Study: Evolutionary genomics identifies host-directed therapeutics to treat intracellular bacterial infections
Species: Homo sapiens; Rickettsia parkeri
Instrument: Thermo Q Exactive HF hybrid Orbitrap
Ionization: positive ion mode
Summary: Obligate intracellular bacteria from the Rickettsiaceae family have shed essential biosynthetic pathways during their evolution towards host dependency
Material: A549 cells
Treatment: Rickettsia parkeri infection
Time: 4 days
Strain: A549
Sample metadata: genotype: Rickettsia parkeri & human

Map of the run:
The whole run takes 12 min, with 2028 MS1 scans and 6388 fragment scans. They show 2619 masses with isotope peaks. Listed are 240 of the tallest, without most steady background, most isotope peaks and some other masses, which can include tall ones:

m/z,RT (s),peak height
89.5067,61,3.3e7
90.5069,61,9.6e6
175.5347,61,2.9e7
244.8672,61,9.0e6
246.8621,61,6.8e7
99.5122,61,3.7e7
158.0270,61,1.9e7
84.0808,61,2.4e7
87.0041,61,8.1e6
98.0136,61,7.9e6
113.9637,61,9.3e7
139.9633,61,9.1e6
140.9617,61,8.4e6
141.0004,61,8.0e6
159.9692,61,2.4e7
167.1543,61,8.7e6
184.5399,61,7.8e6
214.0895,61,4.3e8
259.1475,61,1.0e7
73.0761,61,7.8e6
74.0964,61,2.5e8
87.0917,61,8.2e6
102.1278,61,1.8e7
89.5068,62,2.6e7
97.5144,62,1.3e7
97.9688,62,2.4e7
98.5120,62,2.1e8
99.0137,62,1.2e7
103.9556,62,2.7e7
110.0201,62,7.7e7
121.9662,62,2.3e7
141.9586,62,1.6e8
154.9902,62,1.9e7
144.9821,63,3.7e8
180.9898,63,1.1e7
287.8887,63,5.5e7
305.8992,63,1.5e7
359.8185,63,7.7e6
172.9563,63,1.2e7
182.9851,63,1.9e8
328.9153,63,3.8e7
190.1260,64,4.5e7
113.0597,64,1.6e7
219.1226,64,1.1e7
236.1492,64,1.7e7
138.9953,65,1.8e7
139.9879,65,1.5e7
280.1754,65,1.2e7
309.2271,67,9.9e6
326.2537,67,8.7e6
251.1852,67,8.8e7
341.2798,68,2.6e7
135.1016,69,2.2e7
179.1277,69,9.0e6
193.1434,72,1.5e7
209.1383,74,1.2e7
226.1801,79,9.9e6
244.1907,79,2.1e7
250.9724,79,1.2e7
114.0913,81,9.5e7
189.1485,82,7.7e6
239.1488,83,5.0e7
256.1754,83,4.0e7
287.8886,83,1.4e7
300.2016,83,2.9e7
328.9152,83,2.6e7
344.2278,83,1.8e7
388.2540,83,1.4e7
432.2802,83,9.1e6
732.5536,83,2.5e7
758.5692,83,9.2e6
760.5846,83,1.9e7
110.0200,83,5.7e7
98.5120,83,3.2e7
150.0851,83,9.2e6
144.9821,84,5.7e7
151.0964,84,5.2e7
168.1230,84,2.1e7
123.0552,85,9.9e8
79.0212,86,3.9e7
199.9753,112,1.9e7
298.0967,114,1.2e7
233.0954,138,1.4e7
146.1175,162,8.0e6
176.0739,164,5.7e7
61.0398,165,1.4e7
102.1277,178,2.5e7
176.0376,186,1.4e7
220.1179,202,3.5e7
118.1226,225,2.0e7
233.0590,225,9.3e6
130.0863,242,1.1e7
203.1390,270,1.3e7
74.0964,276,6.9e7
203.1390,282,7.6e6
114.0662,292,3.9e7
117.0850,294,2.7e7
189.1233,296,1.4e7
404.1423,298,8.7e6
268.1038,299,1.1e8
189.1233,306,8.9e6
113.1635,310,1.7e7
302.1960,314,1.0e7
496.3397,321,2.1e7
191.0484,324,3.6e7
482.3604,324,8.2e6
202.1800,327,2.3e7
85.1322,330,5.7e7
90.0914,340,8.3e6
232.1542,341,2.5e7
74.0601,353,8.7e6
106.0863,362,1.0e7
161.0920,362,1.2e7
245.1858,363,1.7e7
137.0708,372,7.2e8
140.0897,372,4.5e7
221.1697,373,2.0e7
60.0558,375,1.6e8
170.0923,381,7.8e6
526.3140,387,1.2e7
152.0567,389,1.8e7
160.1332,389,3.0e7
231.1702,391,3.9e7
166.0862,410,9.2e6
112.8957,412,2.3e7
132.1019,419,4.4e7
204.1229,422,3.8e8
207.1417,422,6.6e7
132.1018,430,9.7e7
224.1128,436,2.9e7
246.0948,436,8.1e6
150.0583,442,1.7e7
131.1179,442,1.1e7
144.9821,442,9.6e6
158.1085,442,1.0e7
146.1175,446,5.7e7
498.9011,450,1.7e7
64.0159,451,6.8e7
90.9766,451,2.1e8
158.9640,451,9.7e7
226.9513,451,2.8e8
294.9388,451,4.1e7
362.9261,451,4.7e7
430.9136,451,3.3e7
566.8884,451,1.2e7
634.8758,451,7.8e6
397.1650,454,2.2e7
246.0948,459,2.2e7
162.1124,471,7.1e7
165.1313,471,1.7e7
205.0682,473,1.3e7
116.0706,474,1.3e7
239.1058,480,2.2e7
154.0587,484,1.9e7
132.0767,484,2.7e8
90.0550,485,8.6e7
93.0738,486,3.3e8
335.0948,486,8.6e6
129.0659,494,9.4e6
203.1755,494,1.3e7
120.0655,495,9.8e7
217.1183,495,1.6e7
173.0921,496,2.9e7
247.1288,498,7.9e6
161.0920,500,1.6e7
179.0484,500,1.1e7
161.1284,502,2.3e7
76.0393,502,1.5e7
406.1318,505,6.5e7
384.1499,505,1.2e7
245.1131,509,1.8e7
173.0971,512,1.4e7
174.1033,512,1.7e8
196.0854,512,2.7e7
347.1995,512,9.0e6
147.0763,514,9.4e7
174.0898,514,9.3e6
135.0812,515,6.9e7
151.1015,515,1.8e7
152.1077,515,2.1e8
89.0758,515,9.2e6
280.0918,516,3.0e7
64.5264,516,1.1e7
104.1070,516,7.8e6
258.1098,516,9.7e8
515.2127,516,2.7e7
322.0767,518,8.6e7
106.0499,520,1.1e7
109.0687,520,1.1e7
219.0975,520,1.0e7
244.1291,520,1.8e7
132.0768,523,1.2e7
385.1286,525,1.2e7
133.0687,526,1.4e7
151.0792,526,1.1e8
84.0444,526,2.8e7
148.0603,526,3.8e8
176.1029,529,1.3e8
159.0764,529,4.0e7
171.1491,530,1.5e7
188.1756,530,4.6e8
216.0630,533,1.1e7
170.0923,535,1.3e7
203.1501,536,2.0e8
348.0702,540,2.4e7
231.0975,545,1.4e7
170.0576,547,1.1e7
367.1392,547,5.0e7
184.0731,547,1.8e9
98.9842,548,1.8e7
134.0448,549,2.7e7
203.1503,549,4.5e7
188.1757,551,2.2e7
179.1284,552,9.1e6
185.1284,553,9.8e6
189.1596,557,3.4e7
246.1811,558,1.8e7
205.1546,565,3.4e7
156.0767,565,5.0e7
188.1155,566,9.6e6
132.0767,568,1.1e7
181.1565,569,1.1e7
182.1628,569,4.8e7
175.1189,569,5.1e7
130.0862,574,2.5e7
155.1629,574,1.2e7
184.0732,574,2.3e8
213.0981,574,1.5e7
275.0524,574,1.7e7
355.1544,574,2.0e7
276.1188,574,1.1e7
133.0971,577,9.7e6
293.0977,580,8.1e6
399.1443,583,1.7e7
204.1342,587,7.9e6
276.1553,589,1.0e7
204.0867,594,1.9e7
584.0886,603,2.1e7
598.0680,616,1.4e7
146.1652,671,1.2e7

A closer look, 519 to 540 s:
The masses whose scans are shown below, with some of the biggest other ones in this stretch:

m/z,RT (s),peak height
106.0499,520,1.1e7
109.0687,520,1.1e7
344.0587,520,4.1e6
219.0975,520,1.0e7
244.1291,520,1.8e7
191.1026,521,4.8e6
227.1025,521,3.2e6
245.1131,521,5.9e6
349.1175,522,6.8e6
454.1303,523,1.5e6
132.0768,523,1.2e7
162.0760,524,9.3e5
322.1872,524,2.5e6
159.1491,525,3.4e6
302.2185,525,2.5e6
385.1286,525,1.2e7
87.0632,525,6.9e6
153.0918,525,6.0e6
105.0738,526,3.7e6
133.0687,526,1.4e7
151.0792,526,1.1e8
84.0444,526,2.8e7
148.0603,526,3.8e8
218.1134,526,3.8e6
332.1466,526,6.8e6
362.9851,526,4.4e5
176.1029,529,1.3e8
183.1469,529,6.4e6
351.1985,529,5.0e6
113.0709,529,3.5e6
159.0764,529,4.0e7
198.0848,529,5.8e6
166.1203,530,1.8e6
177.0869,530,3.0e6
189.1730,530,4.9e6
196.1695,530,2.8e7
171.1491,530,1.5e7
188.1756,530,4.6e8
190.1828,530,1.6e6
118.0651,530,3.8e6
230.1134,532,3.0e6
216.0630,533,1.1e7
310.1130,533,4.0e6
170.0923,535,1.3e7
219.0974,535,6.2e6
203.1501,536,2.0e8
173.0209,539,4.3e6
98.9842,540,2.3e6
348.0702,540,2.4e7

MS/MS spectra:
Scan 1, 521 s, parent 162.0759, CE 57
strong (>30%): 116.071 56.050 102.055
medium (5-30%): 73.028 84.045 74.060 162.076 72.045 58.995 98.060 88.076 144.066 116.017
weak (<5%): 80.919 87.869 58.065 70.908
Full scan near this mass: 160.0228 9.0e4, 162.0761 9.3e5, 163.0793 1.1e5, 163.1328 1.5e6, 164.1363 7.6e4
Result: Ion C6H12NO4+, likely [M+H]+ of C6H11NO4; structure open. Class: Carboxylic acids and derivatives.
Peaks: 162.076 precursor; 144.066 C6H10NO3+ (H2O lost); 116.071 C5H10NO2+ (CH2O2 lost); 102.055 C4H8NO2+ (C2H4O2 lost); 98.060 C5H8NO+ (CH2O2 + H2O lost); 88.076 C4H10NO+ (C2H2O3 lost); 84.045 C4H6NO+ (C2H6O3 lost); 74.060 C3H8NO+ (C3H4O3 lost); 73.028 C3H5O2+ (C3H7NO2 lost); 72.045 C3H6NO+ (C3H6O3 lost); 56.050 C3H6N+

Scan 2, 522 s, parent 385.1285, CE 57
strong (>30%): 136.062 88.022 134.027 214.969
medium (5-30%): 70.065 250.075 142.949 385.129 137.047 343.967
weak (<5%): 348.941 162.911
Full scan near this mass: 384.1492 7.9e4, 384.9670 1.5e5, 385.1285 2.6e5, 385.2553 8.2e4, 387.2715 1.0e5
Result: [M+H]+, C14H20N6O5S, Nc1ncnc2c1ncn2C1OC(CSCCC(N)C(=O)O)C(O)C1O, S-adenosylhomocysteine [level 2].
Peaks: 385.129 precursor; 137.047 C5H5N4O+; 136.062 C5H6N5+ protonated adenine; 134.027 C4H8NO2S+; 88.022 C3H6NS+

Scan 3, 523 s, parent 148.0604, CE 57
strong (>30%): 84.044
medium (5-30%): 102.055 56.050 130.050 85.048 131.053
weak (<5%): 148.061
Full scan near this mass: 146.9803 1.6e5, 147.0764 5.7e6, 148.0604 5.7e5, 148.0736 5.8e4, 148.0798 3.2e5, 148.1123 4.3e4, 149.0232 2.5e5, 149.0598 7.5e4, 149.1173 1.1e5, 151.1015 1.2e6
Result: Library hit: glutamic acid; C5H9NO4; [M+H]+; NC(CCC(=O)O)C(=O)O.
Peaks: 148.061 precursor; 130.050 C5H8NO3+ (H2O lost); 102.055 C4H8NO2+ (CH2O2 lost); 84.044 C4H6NO+ (CH2O2 + H2O lost); 56.050 C3H6N+ (C2H4O4 lost)

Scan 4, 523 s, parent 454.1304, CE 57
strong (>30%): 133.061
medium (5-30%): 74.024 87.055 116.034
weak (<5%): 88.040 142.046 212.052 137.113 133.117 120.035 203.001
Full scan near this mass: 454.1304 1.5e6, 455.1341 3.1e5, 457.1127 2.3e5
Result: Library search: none. No confident formula. Small ions: 116.034 C4H6NO3+, 87.055 C3H7N2O+, 74.024 C2H4NO2+.

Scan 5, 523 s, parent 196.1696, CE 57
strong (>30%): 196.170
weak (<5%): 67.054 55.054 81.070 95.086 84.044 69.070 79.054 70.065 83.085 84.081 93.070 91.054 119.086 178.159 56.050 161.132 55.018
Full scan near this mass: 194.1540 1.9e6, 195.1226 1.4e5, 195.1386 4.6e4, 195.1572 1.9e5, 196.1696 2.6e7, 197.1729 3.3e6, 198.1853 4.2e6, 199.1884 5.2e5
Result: Ion formula C12H22NO+; adduct and structure open.
Peaks: 196.170 precursor; 178.159 C12H20N+ (H2O lost); 161.132 C12H17+ (H2O + NH3 lost); 119.086 C9H11+; 95.086 C7H11+; 93.070 C7H9+; 91.054 C7H7+; 84.081 C5H10N+; 84.044 C4H6NO+; 83.085 C6H11+; 81.070 C6H9+; 79.054 C6H7+; 70.065 C4H8N+; 69.070 C5H9+; 67.054 C5H7+; 56.050 C3H6N+; 55.054 C4H7+; 55.018 C3H3O+

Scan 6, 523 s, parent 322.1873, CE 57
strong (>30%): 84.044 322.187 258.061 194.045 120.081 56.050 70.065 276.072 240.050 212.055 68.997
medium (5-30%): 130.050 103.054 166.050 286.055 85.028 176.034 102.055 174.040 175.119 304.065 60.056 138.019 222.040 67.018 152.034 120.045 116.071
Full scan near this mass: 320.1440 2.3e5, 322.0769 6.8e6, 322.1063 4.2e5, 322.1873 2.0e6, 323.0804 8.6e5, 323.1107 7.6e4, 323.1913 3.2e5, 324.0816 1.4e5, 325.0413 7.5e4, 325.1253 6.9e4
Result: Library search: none. No confident formula. Small ions: 130.050 C5H8NO3+, 120.081 C8H10N+, 116.071 C5H10NO2+, 103.054 C8H7+, 102.055 C4H8NO2+, 85.028 C4H5O2+, 84.044 C4H6NO+, 70.065 C4H8N+, 67.018 C4H3O+, 56.050 C3H6N+. The spectrum may be mixed.

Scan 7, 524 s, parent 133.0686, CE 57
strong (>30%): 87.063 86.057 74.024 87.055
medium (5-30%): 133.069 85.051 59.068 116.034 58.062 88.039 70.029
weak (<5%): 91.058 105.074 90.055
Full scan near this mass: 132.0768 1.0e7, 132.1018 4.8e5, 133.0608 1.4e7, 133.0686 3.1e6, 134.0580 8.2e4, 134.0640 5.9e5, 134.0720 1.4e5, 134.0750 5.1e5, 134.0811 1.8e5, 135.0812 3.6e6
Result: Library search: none. No confident formula. Mass differences fit CH2O2 to 87.063. The spectrum may be mixed.

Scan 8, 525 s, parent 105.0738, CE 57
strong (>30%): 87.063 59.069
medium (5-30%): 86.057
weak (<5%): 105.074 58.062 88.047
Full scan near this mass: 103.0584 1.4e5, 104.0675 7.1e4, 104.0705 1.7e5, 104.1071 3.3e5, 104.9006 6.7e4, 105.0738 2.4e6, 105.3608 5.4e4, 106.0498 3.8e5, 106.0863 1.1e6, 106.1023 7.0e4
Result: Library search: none. No confident formula. Mass differences fit H2O to 87.063, CH2O2 to 59.069.

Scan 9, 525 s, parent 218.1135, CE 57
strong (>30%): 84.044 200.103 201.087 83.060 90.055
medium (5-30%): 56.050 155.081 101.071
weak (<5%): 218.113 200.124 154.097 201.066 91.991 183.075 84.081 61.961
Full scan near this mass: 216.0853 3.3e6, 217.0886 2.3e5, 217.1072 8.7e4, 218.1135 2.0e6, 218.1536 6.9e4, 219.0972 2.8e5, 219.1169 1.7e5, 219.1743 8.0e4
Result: Tentatively H-Gln-Ala-OH, CC(NC(=O)C(N)CCC(N)=O)C(=O)O or a related isomer (C8H15N3O4, [M+H]+). Class: Carboxylic acids and derivatives.
Peaks: 218.113 precursor; 201.087 C8H13N2O4+ (NH3 lost); 200.103 C8H14N3O3+ (H2O lost); 155.081 C7H11N2O2+ (CH5NO2 lost); 101.071 C4H9N2O+; 90.055 C3H8NO2+; 84.044 C4H6NO+; 83.060 C4H7N2+; 56.050 C3H6N+

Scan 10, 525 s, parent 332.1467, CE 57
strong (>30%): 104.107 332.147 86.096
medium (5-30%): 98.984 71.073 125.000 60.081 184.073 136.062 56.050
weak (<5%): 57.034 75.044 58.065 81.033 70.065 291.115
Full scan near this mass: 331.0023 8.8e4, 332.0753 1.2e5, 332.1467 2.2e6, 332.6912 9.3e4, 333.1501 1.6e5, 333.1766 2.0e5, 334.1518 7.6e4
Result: Ion C11H27NO8P+, likely [M+H]+ of C11H26NO8P; structure open.
Peaks: 332.147 precursor; 184.073 C5H15NO4P+; 125.000 C2H6O4P+; 104.107 C5H14NO+; 98.984 H4O4P+; 86.096 C5H12N+; 60.081 C3H10N+; 56.050 C3H6N+
Structure candidates for C11H26NO8P [M+H]+, most likely first: C[N+](C)(C)CCOP(=O)([O-])OCC(O)COCC(O)CO (in silico) 17%; not listed 83%

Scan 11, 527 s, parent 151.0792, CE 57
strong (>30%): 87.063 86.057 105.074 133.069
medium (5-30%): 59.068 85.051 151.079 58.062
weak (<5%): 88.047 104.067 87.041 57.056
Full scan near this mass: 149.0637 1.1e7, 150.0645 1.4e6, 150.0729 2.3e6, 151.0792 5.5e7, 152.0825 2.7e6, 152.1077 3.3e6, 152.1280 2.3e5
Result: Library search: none. No confident formula. Mass differences fit H2O to 133.069, CH2O2 to 105.074, CH2O2 + H2O to 87.063.

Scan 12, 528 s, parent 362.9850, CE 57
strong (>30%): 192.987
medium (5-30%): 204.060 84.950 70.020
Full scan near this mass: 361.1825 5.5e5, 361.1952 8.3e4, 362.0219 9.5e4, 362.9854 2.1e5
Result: Tentative composition C6H14NaO12P2+.
Peaks: 192.987 C3H7NaO6P+

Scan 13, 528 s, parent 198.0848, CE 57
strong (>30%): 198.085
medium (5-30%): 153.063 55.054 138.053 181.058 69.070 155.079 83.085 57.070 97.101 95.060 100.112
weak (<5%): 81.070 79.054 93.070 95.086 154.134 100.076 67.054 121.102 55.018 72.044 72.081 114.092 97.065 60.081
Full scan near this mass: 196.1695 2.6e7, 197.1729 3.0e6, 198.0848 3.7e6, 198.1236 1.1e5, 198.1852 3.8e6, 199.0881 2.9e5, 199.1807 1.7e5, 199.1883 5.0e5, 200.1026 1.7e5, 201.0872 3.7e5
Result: [M+Na]+ of C6H13N3O3, probably Citrulline, NC(=O)NCCCC(N)C(=O)O. Class: Carboxylic acids and derivatives. The spectrum may be mixed.
Peaks: 198.085 precursor; 181.058 C6H10N2NaO3+ (NH3 lost); 155.079 C5H12N2NaO2+ (HNCO lost); 153.063 C5H10N2NaO2+ (CH3NO lost); 138.053 C5H9NNaO2+ (CH4N2O lost); 114.092 C6H12NO+ (HN2NaO2 lost); 100.076 C5H10NO+ (CH3N2NaO2 lost); 95.060 C5H7N2+; 72.081 C4H10N+; 72.044 C3H6NO+; 69.070 C5H9+; 67.054 C5H7+; 60.081 C3H10N+; 57.070 C4H9+; 55.054 C4H7+; 55.018 C3H3O+
Structure candidates for C6H13N3O3 [M+Na]+, most likely first: Citrulline, NC(=O)NCCCC(N)C(=O)O 76%; not listed 24%

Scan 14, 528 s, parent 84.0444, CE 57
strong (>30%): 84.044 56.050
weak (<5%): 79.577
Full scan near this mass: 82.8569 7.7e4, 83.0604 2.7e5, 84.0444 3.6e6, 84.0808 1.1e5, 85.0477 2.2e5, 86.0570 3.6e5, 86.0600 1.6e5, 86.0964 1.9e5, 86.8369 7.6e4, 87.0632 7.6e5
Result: Ion formula C4H6NO+; adduct and structure open. Possibly formed in the source.
Peaks: 84.044 precursor; 56.050 C3H6N+ (CO lost)

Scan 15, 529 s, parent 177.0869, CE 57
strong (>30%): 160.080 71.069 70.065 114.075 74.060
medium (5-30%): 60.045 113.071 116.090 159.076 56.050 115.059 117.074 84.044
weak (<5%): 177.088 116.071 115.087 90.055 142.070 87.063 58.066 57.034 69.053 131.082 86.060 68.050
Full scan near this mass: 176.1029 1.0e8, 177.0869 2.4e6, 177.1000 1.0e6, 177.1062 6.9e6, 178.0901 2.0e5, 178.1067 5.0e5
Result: Ion formula C6H13N2O4+; adduct and structure open. The spectrum may be mixed.

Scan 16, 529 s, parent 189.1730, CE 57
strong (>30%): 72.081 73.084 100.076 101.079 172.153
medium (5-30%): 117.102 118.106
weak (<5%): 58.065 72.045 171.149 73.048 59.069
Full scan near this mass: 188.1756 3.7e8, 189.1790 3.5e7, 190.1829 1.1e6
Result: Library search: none. No confident formula. Small ions: 117.102 C5H13N2O+, 100.076 C5H10NO+, 72.081 C4H10N+. The spectrum may be mixed.

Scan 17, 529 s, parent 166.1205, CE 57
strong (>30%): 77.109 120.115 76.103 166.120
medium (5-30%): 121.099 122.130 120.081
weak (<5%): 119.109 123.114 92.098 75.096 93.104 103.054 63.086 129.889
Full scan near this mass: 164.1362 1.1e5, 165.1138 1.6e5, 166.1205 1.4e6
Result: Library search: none. No confident formula. Mass differences fit CH3NO to 121.099, CH2O2 to 120.115. Small ions: 120.081 C8H10N+.

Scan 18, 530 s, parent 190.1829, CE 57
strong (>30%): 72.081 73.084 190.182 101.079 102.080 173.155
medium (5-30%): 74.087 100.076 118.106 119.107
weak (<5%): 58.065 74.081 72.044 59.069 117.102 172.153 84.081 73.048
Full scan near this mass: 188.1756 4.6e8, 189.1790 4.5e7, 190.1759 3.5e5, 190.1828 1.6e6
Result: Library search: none. No confident formula. Mass differences fit NH3 to 173.155.

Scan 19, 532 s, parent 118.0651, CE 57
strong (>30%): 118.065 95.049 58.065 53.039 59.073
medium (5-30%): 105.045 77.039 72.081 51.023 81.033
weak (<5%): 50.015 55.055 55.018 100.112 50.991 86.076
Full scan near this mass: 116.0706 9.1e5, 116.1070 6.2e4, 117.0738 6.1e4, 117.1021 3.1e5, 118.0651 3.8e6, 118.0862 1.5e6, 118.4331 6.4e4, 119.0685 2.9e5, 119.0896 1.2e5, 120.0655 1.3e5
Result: Ion formula C8H8N+; adduct and structure open.

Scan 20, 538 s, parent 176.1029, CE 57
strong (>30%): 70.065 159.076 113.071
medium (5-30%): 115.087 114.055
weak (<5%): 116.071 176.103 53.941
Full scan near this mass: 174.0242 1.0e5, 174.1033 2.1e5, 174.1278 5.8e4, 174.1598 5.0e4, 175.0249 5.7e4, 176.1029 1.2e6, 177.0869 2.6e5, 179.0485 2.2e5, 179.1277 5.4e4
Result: Appears at about the same time as scan 13, and the two masses fit one molecule, C6H13N3O3, as [M+Na]+ there and [M+H]+ here. Level 2: Citrulline | C6H13N3O3 | [M+H]+ | C(CCC(N)C(=O)O)NC(N)=O.
Peaks: 176.103 precursor; 159.076 C6H11N2O3+ (NH3 lost); 116.071 C5H10NO2+ (CH4N2O lost); 115.087 C5H11N2O+ (CH3NO2 lost); 114.055 C5H8NO2+ (CH6N2O lost); 113.071 C5H9N2O+ (CH5NO2 lost); 70.065 C4H8N+

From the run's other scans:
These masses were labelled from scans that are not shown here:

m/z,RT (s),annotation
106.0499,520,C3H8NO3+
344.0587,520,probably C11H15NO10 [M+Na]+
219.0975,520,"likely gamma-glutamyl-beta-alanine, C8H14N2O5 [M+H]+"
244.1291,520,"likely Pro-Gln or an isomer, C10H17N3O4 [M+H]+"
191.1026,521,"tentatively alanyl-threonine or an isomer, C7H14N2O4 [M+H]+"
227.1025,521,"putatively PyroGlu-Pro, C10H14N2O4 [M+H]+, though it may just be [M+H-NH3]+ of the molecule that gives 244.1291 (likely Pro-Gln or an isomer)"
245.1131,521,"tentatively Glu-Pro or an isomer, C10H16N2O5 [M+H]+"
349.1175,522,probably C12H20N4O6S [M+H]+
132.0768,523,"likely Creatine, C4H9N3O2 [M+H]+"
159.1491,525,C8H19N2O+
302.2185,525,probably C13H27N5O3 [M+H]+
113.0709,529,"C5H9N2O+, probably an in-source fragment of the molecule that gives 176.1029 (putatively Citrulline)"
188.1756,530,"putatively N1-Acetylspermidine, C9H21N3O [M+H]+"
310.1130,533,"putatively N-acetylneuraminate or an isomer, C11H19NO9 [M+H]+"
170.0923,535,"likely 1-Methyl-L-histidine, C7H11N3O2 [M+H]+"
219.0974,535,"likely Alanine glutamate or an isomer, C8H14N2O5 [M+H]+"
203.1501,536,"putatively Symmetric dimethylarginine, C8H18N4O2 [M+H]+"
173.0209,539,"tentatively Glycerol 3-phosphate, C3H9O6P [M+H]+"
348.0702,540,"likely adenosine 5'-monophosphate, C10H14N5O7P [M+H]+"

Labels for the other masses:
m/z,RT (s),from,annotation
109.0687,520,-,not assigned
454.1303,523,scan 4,not assigned
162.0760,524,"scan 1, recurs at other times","probably C6H11NO4 [M+H]+ (perhaps background, or a peak's tail)"
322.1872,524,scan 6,not assigned
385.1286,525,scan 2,"putatively S-adenosylhomocysteine, C14H20N6O5S [M+H]+"
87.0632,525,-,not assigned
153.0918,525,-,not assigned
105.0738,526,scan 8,not assigned
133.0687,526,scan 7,not assigned
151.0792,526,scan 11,not assigned
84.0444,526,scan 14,probably C4H6NO+
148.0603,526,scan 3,"putatively glutamic acid, C5H9NO4 [M+H]+"
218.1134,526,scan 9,"tentatively H-Gln-Ala-OH or an isomer, C8H15N3O4 [M+H]+"
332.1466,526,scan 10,probably C11H26NO8P [M+H]+
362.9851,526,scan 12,tentatively C6H14NaO12P2+
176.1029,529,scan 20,"putatively Citrulline, C6H13N3O3 [M+H]+"
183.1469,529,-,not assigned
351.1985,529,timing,probably [2M+H]+ of the molecule that gives 176.1029 (putatively Citrulline)
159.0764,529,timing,probably [M+H-NH3]+ of the molecule that gives 176.1029 (putatively Citrulline)
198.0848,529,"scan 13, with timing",probably [M+Na]+ of the molecule that gives 176.1029 (putatively Citrulline)
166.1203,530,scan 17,not assigned
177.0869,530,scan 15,probably C6H13N2O4+ (the spectrum may be mixed)
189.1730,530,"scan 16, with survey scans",probably an isotope peak of 188.1756
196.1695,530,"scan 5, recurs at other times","C12H22NO+ (perhaps background, or a peak's tail)"
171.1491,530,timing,probably [M+H-NH3]+ of the molecule that gives 188.1756 (putatively N1-Acetylspermidine)
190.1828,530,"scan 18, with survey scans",probably an isotope peak of 188.1756
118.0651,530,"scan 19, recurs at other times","probably C8H8N+ (perhaps background, or a peak's tail)"
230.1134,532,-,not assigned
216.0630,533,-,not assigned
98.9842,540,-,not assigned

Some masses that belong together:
- At 529 s, 5 masses probably come from one molecule, putatively Citrulline (C6H13N3O3): 176.1029 [M+H]+, 198.0848 [M+Na]+, 351.1985 [2M+H]+, 159.0764 [M+H-NH3]+ and 113.0709 fragment.
- At 530 s, 2 masses probably come from one molecule, putatively N1-Acetylspermidine (C9H21N3O): 188.1756 [M+H]+ and 171.1491 [M+H-NH3]+.